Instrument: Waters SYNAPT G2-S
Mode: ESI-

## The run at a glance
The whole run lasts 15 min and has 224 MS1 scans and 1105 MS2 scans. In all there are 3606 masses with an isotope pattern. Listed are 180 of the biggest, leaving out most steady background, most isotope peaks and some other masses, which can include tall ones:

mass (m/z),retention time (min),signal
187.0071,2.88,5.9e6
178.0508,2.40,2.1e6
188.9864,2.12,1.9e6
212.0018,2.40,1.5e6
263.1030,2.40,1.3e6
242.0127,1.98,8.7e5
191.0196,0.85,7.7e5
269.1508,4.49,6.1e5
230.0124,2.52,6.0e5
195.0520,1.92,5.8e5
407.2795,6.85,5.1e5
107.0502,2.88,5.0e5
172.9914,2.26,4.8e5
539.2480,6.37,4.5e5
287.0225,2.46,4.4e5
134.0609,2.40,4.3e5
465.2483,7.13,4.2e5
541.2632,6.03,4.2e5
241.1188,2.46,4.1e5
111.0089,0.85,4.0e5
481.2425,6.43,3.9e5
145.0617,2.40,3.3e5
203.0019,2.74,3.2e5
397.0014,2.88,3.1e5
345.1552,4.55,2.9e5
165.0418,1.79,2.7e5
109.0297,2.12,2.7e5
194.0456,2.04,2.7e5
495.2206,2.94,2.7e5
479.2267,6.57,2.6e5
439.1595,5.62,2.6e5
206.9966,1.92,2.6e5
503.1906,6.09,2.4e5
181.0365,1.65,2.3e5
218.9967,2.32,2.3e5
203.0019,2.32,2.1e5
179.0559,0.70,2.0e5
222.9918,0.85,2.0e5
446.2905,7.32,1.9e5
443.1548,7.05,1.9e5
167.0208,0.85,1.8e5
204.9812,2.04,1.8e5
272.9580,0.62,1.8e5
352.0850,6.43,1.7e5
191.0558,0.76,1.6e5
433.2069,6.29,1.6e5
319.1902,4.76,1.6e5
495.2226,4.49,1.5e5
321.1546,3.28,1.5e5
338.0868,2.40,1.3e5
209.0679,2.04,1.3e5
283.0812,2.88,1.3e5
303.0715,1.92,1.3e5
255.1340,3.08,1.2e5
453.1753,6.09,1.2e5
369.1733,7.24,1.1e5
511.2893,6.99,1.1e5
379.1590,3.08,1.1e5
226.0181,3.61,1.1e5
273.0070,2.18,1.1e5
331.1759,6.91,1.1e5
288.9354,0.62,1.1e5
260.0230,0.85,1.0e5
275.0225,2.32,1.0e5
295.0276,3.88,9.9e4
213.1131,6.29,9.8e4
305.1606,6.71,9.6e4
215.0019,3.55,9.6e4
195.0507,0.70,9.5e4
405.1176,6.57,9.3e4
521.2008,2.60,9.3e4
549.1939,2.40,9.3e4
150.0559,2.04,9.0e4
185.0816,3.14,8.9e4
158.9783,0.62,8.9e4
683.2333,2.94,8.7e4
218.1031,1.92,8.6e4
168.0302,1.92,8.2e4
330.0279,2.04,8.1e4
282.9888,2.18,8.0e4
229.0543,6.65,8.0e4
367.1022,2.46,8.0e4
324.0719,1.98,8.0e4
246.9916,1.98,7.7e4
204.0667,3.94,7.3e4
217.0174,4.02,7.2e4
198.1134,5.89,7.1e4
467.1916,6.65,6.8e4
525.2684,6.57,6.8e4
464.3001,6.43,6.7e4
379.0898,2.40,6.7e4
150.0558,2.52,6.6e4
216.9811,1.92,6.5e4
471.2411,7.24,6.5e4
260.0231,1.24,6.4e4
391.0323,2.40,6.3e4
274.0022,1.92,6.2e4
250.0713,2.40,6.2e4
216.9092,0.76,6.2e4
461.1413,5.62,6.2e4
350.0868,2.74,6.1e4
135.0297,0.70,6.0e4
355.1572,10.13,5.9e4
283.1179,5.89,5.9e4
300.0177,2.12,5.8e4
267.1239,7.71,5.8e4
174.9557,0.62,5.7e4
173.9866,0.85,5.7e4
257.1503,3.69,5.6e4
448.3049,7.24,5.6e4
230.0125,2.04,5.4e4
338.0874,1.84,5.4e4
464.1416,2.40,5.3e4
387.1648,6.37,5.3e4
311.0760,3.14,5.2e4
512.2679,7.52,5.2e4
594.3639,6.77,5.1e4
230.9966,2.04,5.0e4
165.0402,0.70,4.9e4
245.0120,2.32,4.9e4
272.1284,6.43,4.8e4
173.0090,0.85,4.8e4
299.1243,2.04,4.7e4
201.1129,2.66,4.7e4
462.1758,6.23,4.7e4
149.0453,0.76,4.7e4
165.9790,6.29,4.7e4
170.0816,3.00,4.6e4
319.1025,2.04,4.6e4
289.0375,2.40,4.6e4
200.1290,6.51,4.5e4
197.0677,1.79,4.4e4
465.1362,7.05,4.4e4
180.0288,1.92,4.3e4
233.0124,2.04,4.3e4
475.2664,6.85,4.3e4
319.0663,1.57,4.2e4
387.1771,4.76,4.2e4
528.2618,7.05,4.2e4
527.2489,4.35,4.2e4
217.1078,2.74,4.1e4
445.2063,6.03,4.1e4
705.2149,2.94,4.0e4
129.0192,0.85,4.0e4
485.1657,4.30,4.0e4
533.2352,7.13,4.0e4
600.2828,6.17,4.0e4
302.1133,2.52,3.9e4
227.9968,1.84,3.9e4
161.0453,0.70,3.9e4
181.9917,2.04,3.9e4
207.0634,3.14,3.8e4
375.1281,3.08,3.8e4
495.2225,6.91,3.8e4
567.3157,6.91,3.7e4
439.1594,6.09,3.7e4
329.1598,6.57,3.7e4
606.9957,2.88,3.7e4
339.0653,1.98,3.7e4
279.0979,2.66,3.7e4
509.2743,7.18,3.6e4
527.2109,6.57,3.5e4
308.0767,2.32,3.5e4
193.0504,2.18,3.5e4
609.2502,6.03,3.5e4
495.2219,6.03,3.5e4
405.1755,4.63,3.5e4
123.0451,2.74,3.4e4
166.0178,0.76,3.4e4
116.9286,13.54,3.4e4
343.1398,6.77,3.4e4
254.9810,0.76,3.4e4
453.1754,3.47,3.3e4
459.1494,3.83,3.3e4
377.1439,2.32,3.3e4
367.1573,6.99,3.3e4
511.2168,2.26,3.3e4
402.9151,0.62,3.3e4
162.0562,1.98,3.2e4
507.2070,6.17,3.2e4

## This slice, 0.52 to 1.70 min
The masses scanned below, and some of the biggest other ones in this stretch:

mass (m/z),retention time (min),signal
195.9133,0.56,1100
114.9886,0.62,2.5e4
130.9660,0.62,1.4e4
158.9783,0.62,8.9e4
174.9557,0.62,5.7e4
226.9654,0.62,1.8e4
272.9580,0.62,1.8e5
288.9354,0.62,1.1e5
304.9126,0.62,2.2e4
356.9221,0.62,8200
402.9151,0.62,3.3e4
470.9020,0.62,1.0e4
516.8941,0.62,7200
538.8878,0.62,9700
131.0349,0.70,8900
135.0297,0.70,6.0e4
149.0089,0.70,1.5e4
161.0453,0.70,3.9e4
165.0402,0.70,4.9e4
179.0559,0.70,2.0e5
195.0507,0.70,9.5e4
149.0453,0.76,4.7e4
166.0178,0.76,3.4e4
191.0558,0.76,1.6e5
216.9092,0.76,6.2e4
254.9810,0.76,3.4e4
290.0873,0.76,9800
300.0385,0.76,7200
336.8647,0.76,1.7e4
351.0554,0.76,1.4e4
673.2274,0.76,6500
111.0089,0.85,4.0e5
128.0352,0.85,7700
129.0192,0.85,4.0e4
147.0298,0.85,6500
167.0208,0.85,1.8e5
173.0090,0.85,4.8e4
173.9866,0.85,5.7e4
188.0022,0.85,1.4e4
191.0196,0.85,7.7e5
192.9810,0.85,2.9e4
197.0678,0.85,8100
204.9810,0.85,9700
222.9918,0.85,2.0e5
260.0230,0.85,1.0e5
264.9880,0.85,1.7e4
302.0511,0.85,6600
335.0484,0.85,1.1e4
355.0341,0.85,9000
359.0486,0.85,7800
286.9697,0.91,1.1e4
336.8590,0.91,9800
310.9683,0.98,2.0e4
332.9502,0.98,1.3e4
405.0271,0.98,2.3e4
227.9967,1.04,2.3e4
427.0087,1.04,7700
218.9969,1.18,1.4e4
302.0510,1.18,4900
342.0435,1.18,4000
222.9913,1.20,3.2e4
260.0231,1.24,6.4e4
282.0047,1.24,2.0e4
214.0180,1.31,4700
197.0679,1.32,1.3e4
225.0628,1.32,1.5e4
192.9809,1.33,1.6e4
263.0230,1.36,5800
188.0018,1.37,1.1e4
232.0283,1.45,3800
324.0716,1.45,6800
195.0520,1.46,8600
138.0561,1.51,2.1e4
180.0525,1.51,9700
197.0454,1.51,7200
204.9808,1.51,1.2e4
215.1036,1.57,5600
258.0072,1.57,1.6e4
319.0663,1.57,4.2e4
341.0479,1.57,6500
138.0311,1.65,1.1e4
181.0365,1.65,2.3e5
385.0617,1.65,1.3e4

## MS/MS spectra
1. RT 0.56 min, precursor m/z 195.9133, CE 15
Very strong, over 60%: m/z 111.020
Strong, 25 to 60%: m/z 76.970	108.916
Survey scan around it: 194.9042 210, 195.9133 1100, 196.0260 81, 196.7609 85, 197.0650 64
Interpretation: Ion formula probably C5HCl3NO-. Much of the strong signal is not assigned to this ion.

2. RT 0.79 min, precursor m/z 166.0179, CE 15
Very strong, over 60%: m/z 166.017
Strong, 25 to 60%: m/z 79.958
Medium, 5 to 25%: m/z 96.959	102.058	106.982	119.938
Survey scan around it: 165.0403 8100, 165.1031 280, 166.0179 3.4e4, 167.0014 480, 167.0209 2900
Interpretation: C4H8NO4S-; most likely C4H9NO4S as [M-H]-. No structure assigned.
Assigned peaks:
96.959 HO4S-
106.982 C2H3O3S-
166.017 precursor
Ranked candidates for C4H9NO4S [M-H]-:
N-Acetyltaurine, CC(=O)NCCS(=O)(=O)O: 0.37
O=S(=O)(O)OCCN1CC1 (in silico): 0.03
something else: 0.60

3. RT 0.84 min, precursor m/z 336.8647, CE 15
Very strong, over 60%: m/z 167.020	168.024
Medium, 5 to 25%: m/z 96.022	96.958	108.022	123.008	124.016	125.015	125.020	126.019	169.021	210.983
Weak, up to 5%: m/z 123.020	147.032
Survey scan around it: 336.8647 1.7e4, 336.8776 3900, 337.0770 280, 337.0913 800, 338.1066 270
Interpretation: Reads as inorganic or metal-containing ion. A better scan would help confirm this.

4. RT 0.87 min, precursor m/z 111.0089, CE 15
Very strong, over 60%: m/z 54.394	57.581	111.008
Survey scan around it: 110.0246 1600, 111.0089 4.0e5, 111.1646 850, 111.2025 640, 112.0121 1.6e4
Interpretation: Ion formula probably C5H3O3-. Possibly formed in the source. Much of the strong signal is not assigned to this ion.

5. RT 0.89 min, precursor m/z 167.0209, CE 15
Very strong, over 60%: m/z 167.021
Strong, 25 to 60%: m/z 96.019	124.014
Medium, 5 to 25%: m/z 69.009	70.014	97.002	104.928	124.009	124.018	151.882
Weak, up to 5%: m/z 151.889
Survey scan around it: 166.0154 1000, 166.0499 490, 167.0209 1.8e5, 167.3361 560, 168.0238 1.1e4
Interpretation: Tentatively Uric acid, O=c1[nH]c(=O)c2[nH]c(O)nc2[nH]1 (C5H4N4O3, [M-H]-). A better scan would help confirm this.
Assigned peaks:
69.009 C2HN2O-
96.019 C3H2N3O-
124.014 C4H2N3O2-
167.021 precursor
Ranked candidates for C5H4N4O3 [M-H]-:
Uric acid, O=c1[nH]c(=O)c2[nH]c(O)nc2[nH]1: 0.60
something else: 0.40

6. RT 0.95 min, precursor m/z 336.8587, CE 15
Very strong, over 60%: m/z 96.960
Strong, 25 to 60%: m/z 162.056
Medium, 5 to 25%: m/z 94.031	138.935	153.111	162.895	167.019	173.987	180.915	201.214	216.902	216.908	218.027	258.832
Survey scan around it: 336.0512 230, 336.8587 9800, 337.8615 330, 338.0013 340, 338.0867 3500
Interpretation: Reads as inorganic or metal-containing ion. A better scan would help confirm this.

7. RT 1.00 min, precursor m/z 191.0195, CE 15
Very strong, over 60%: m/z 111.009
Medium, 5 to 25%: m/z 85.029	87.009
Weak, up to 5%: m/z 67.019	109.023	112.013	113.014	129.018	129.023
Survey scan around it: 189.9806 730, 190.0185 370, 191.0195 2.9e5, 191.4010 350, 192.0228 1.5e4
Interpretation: Putatively Citric acid (C6H8O7, [M-H]-): O=C(O)CC(O)(CC(=O)O)C(=O)O. (Carboxylic acids and derivatives).
Assigned peaks:
85.029 C4H5O2-
87.009 C3H3O3-
111.009 C5H3O3-

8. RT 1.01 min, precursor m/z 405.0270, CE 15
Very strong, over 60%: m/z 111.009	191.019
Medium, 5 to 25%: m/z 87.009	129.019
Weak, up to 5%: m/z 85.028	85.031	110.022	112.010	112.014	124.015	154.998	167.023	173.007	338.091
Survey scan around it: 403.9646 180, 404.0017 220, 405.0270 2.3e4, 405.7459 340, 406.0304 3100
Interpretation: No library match. No formula scored well.

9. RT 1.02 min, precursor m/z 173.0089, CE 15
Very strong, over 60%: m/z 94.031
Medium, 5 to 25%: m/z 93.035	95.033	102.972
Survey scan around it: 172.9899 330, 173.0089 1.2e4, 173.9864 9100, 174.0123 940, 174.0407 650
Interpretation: Ion formula probably C6H5O6-. A better scan would help confirm this. Much of the strong signal is not assigned to this ion.

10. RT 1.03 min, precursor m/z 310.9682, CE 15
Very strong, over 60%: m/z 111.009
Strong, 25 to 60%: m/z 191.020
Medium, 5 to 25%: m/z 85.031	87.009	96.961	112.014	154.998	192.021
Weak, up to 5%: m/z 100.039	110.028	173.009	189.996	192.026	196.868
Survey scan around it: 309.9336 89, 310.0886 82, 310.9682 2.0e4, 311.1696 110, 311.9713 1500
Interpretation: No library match. No formula scored well.

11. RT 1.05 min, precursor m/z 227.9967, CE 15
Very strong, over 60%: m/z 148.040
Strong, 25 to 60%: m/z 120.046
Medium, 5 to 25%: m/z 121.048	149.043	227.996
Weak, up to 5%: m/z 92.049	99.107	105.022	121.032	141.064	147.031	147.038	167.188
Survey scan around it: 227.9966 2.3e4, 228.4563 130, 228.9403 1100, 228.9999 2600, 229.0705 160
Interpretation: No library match. Candidate ion formulas, none certain: C8H6NO5S-, score 0.66. If right, neutral C8H7NO5S, [M-H]-. If C8H6NO5S-: peaks explained: 148.040 C8H6NO2-, 120.046 C7H6NO-. Mass differences fit SO3 to 148.040.

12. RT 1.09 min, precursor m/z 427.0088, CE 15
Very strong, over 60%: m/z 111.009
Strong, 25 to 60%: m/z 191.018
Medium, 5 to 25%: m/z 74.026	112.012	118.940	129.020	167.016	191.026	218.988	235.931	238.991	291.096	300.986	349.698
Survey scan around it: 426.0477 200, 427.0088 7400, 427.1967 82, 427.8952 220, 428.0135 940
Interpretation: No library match. No formula scored well.

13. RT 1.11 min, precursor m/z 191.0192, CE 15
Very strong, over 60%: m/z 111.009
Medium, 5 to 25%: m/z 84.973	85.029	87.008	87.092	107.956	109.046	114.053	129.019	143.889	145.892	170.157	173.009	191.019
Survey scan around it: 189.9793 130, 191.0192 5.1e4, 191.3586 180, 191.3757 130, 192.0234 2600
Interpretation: C6H7O7-; most likely C6H8O7 as [M-H]-. No structure assigned. Class: Carboxylic acids and derivatives.
Assigned peaks:
85.029 C4H5O2-
87.008 C3H3O3-
111.009 C5H3O3-
129.019 C5H5O4-
173.009 C6H5O6-
191.019 precursor
Ranked candidates for C6H8O7 [M-H]-:
Citric acid, O=C(O)CC(O)(CC(=O)O)C(=O)O: 0.48
2-(dioxiran-3-ylmethyl)-2-hydroxybutanedioic acid, O=C(O)CC(O)(CC1OO1)C(=O)O: 0.07
2-(1-hydroperoxyethenyl)-2-hydroxybutanedioic acid, C=C(OO)C(O)(CC(=O)O)C(=O)O: 0.04
something else: 0.41

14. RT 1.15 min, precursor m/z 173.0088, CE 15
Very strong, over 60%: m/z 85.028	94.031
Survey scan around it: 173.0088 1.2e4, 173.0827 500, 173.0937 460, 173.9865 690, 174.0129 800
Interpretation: C6H5O6-; most likely C6H6O6 as [M-H]-. No structure assigned. Much of the strong signal is not assigned to this ion.

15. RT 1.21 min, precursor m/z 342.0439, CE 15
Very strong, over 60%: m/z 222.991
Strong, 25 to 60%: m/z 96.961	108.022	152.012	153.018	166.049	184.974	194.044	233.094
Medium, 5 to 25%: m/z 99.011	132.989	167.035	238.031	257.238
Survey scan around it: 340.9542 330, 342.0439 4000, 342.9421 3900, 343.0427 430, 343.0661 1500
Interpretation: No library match. Candidate ion formulas, none certain: C9H16N3O7S2-, score 0.13.

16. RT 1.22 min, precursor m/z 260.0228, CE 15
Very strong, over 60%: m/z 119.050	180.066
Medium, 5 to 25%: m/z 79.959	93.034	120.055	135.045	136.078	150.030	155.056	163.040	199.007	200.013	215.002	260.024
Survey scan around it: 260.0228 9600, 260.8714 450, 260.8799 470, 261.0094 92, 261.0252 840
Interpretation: [M-H]- of C9H11NO6S, probably tyrosine O-sulfate, NC(Cc1ccc(OS(=O)(=O)O)cc1)C(=O)O. Class: Carboxylic acids and derivatives.
Assigned peaks:
93.034 C6H5O-
119.050 C8H7O-
135.045 C8H7O2-
136.078 C8H10NO-
163.040 C9H7O3-
180.066 C9H10NO3- from *Oc1ccc(CC(N)C(=O)O)cc1
199.007 C8H7O4S-
215.002 C8H7O5S-
260.024 precursor
Ranked candidates for C9H11NO6S [M-H]-:
tyrosine O-sulfate, NC(Cc1ccc(OS(=O)(=O)O)cc1)C(=O)O: 0.73
something else: 0.27

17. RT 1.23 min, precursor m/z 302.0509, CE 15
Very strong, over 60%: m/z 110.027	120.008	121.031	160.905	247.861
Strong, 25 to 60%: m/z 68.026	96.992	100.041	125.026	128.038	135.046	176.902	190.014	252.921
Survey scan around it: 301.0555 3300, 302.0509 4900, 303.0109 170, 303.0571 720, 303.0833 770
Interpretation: Ion formula C11H12NO9-; adduct and structure open. A better scan would help confirm this. Much of the strong signal is not assigned to this ion.

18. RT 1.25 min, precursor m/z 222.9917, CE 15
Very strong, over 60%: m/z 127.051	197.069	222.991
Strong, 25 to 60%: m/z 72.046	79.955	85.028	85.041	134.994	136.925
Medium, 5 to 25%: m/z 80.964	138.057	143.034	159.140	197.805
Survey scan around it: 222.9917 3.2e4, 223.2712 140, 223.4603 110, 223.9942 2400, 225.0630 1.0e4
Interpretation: Ion formula probably C6H7O7S-. Much of the strong signal is not assigned to this ion.

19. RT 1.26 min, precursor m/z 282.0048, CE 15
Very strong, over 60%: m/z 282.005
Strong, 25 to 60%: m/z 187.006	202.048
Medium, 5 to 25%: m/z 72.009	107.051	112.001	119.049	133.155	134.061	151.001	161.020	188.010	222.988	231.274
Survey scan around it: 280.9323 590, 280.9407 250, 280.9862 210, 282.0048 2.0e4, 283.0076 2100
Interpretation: Comes out with scan 16, and together they fit one molecule, C9H11NO6S, as [M-H]- there and [M+Na-2H]- here. Tentatively tyrosine O-sulfate, NC(Cc1ccc(OS(=O)(=O)O)cc1)C(=O)O (C9H11NO6S, [M+Na-2H]-). Class: Carboxylic acids and derivatives. This ion alone may not settle the call.
Assigned peaks:
72.009 C2H2NO2-
107.051 C7H7O-
112.001 C2H3NNaO3-
134.061 C8H8NO-
151.001 C5H4NaO4-
202.048 C9H9NNaO3-
282.005 precursor

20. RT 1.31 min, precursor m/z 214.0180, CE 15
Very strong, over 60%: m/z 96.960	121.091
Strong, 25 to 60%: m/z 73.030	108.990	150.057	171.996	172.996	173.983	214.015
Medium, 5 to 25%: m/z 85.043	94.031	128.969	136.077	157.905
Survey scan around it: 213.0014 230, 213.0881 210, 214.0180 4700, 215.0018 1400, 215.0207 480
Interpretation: Ion formula probably C8H8NO4S-. A better scan would help confirm this. Much of the strong signal is not assigned to this ion.

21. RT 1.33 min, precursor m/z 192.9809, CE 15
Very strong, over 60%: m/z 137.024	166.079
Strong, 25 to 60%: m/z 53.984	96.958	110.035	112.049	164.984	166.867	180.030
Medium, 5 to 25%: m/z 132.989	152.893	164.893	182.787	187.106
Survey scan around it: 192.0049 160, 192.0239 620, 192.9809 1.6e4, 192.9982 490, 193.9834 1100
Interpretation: Ion formula probably C5H5O6S-. A better scan would help confirm this. Much of the strong signal is not assigned to this ion.

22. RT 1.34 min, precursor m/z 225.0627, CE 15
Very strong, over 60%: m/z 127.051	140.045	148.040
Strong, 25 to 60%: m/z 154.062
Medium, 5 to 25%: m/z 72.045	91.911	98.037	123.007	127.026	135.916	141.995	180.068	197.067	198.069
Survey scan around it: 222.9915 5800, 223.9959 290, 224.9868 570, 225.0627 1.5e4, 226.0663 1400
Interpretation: C8H9N4O4-; most likely C8H10N4O4 as [M-H]-. No structure assigned.

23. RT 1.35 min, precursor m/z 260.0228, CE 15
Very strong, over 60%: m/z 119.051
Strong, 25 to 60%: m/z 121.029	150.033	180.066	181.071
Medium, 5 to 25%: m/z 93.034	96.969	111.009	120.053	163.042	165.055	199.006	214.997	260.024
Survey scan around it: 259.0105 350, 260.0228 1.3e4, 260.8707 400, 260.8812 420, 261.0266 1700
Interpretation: Ion formula C9H10NO6S-; adduct and structure open. Class: Carboxylic acids and derivatives.
Assigned peaks:
93.034 C6H5O-
111.009 C5H3O3-
119.051 C8H7O-
121.029 C7H5O2-
163.042 C9H7O3-
165.055 C9H9O3-
180.066 C9H10NO3-
199.006 C8H7O4S-
260.024 precursor

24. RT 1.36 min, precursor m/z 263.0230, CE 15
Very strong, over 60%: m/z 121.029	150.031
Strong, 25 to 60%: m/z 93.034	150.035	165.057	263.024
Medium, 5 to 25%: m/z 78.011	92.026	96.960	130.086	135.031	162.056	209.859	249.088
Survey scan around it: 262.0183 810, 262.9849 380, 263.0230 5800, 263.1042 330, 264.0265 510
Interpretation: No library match. Candidate ion formulas, none certain: C9H11O7S-, score 0.64. If right, neutral C9H12O7S, [M-H]-. If C9H11O7S-: fragments: 165.057 C9H9O3-, 135.031 C4H7O5-, 121.029 C7H5O2-, 96.960 HO4S-, 93.034 C6H5O-.

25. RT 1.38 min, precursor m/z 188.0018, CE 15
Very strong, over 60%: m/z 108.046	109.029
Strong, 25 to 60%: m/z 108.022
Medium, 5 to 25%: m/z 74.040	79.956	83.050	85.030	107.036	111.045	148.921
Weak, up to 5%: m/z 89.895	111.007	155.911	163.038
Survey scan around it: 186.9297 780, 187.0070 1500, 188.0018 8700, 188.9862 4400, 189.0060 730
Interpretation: C6H6NO4S-; most likely C6H7NO4S as [M-H]-. No structure assigned. A better scan would help confirm this.
Assigned peaks:
85.030 C4H5O2-
108.046 C6H6NO-
109.029 C6H5O2-
Ranked candidates for C6H7NO4S [M-H]-:
2-aminophenol-4-sulfonic acid, Nc1cc(S(=O)(=O)O)ccc1O: 0.13
something else: 0.87

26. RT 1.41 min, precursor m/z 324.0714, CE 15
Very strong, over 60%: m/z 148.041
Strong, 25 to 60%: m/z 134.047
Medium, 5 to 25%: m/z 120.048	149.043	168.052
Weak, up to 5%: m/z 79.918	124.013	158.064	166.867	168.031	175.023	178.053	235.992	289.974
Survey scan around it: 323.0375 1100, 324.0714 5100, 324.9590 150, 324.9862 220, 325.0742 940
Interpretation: Ion formula probably C14H14NO8-.
Assigned peaks:
134.047 C4H8NO4-
148.041 C8H6NO2-

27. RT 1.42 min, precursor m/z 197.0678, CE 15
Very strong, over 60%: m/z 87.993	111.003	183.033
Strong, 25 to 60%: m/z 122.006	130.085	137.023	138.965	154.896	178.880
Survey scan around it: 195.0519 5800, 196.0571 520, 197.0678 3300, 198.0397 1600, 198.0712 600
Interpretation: Ion formula probably C7H9N4O3-. A better scan would help confirm this. Much of the strong signal is not assigned to this ion.

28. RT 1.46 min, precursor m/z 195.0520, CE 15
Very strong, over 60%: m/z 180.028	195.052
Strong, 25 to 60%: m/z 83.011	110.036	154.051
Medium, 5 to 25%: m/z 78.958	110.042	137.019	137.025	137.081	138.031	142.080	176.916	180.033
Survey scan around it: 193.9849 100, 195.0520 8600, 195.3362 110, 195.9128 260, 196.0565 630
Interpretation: C7H7N4O3-; most likely C7H8N4O3 as [M-H]-. No structure assigned. Class: Imidazopyrimidines.
Assigned peaks:
110.036 C4H4N3O-
138.031 C5H4N3O2-
195.052 precursor
Ranked candidates for C7H8N4O3 [M-H]-:
1,3-dimethyluric acid, Cn1c(=O)c2[nH]c(=O)[nH]c2n(C)c1=O: 0.43
1,7-dimethyluric acid, Cn1c(=O)[nH]c2[nH]c(=O)n(C)c2c1=O: 0.21
1,9-dimethyluric acid, Cn1c(=O)[nH]c2c([nH]c(=O)n2C)c1=O: 0.07
something else: 0.29

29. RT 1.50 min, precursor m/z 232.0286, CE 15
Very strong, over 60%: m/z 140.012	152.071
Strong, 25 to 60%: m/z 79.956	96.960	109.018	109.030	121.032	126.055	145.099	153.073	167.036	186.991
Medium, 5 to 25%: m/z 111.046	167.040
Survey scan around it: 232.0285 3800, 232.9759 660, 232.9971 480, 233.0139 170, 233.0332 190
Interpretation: C8H10NO5S-; most likely C8H11NO5S as [M-H]-. No structure assigned. Class: Organic sulfuric acids and derivatives. A better scan would help confirm this.
Assigned peaks:
96.960 HO4S-
109.030 C6H5O2-
111.046 C6H7O2-
126.055 C6H8NO2-
152.071 C8H10NO2-
167.036 C8H7O4-
Ranked candidates for C8H11NO5S [M-H]-:
dopamine 3-O-sulfate, NCCc1ccc(O)c(OS(=O)(=O)O)c1: 0.09
dopamine 4-O-sulfate, NCCc1ccc(OS(=O)(=O)O)c(O)c1: 0.08
something else: 0.83

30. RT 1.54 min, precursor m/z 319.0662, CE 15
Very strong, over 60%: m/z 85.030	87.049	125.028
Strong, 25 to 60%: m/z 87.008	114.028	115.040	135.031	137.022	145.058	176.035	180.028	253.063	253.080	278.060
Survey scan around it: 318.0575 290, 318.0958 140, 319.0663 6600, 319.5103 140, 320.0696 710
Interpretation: Ion formula probably C12H15O10-. A better scan would help confirm this. Much of the strong signal is not assigned to this ion.

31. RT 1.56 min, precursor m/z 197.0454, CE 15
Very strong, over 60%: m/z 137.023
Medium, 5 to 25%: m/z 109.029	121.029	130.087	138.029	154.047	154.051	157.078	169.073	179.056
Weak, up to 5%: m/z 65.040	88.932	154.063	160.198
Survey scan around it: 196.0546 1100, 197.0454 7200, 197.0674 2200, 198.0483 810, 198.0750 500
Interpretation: Ion formula C9H9O5-; adduct and structure open. A better scan would help confirm this.
Assigned peaks:
65.040 C5H5-
109.029 C6H5O2-
121.029 C7H5O2-
137.023 C7H5O3-

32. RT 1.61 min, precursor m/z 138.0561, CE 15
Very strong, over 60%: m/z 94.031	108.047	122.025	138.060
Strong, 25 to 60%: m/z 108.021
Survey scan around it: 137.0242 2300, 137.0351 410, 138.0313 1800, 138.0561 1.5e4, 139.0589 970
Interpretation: Ion formula C7H8NO2-; adduct and structure open. A better scan would help confirm this.

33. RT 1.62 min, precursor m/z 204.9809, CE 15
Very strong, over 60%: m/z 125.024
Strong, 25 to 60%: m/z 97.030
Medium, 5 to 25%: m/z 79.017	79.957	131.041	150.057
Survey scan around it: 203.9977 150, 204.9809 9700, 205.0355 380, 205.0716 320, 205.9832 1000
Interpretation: Ion formula probably C6H5O6S-.
Assigned peaks:
97.030 C5H5O2-
125.024 C6H5O3-

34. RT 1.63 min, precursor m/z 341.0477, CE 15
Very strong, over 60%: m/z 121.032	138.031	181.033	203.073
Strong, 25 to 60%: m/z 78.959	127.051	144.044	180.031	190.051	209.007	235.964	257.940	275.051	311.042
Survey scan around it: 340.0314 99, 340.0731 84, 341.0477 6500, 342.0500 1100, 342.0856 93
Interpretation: Ion formula probably C12H14NaO10-. This ion alone may not settle the call. Much of the strong signal is not assigned to this ion.

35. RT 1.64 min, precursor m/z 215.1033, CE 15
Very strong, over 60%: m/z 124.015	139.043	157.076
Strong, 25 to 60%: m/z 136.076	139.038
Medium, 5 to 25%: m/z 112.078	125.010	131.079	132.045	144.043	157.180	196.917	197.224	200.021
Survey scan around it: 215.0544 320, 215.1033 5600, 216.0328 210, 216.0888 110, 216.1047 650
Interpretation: Tentatively 2,5-Bis(acetylamino)pentanoic acid, CC(=O)NCCCC(NC(C)=O)C(=O)O or a related isomer (C9H16N2O4, [M-H]-).

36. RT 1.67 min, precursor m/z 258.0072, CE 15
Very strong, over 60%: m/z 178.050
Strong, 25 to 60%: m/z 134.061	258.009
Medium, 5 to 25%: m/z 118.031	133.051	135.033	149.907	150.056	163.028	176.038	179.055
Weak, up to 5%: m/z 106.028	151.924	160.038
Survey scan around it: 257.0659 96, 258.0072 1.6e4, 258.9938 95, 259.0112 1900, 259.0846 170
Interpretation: C9H8NO6S-; most likely C9H9NO6S as [M-H]-. No structure assigned.
Assigned peaks:
118.031 C7H4NO-
134.061 C8H8NO-
150.056 C8H8NO2-
178.050 C9H8NO3-
258.009 precursor

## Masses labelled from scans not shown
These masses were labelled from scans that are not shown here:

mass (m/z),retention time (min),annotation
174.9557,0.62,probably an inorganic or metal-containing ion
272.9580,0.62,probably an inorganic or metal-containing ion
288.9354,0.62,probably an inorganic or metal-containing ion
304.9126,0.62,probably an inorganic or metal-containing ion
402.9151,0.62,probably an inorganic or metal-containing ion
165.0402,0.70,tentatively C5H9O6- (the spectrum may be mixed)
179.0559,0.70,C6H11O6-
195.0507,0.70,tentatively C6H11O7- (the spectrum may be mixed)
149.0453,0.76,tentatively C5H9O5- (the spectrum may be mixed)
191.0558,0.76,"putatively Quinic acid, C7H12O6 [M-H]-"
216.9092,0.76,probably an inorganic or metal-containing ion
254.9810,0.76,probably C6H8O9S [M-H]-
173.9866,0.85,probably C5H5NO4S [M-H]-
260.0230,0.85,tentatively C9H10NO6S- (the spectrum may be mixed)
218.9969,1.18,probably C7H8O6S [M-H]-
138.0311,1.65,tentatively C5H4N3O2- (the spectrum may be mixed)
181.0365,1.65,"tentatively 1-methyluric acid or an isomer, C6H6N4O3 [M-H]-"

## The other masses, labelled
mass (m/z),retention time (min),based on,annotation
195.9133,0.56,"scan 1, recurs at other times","tentatively C5HCl3NO- (the spectrum may be mixed) (perhaps background, or a peak's tail)"
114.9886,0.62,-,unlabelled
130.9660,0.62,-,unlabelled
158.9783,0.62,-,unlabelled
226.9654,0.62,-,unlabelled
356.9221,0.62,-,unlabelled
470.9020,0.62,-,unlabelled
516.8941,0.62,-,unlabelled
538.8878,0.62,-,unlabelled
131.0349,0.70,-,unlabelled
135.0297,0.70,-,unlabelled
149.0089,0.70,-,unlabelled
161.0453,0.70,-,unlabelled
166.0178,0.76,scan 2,probably C4H9NO4S [M-H]-
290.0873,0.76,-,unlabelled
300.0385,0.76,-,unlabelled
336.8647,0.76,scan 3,probably an inorganic or metal-containing ion
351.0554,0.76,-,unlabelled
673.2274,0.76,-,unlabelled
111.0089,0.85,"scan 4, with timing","C5H3O3-, probably an in-source fragment of the molecule that gives 191.0196 (putatively Citric acid)"
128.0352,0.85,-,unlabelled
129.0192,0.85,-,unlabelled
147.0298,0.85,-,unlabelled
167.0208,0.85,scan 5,"tentatively Uric acid, C5H4N4O3 [M-H]-"
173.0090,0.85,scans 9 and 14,probably C6H6O6 [M-H]- (the spectrum may be mixed)
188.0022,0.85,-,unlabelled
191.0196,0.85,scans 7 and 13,"putatively Citric acid, C6H8O7 [M-H]-"
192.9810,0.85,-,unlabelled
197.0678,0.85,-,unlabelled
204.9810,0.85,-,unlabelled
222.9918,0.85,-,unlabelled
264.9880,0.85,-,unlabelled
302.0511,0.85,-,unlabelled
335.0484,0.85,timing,probably [2M-H]- of the molecule that gives 167.0208 (tentatively Uric acid)
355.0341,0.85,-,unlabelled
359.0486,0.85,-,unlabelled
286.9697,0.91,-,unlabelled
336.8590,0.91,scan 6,probably an inorganic or metal-containing ion
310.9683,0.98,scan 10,unlabelled
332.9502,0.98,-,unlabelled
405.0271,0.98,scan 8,unlabelled
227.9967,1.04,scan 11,unlabelled
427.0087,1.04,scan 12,unlabelled
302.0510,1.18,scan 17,probably C11H12NO9- (the spectrum may be mixed)
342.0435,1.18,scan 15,unlabelled
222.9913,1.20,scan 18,tentatively C6H7O7S- (the spectrum may be mixed)
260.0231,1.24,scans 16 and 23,"likely tyrosine O-sulfate, C9H11NO6S [M-H]-"
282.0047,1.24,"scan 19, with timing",probably [M+Na-2H]- of the molecule that gives 260.0231 (likely tyrosine O-sulfate)
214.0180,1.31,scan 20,tentatively C8H8NO4S- (the spectrum may be mixed)
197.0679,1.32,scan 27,tentatively C7H9N4O3- (the spectrum may be mixed)
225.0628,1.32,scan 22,probably C8H10N4O4 [M-H]-
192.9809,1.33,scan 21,tentatively C5H5O6S- (the spectrum may be mixed)
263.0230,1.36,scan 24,unlabelled
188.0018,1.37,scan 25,probably C6H7NO4S [M-H]-
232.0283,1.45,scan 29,probably C8H11NO5S [M-H]-
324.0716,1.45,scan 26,tentatively C14H14NO8-
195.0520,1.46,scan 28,probably C7H8N4O3 [M-H]-
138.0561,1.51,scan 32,probably C7H8NO2-
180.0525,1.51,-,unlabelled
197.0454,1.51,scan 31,probably C9H9O5-
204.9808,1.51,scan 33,tentatively C6H5O6S-
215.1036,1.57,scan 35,"tentatively 2,5-Bis(acetylamino)pentanoic acid or an isomer, C9H16N2O4 [M-H]-"
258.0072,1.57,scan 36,probably C9H9NO6S [M-H]-
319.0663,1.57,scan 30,tentatively C12H15O10- (the spectrum may be mixed)
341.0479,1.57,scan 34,tentatively C12H14NaO10- (the spectrum may be mixed)
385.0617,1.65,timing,probably [2M+Na-2H]- of the molecule that gives 181.0365 (tentatively 1-methyluric acid or an isomer)

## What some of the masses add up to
- At 0.85 min, 2 masses probably come from one molecule, putatively Citric acid (C6H8O7): 191.0196 [M-H]- and 111.0089 fragment.
- At 0.85 min, 2 masses probably come from one molecule, tentatively Uric acid (C5H4N4O3): 167.0208 [M-H]- and 335.0484 [2M-H]-.
- At 1.24 min, 2 masses probably come from one molecule, likely tyrosine O-sulfate (C9H11NO6S): 260.0231 [M-H]- and 282.0047 [M+Na-2H]-.
- At 1.65 min, 2 masses probably come from one molecule, tentatively 1-methyluric acid or an isomer (C6H6N4O3): 181.0365 [M-H]- and 385.0617 [2M+Na-2H]-.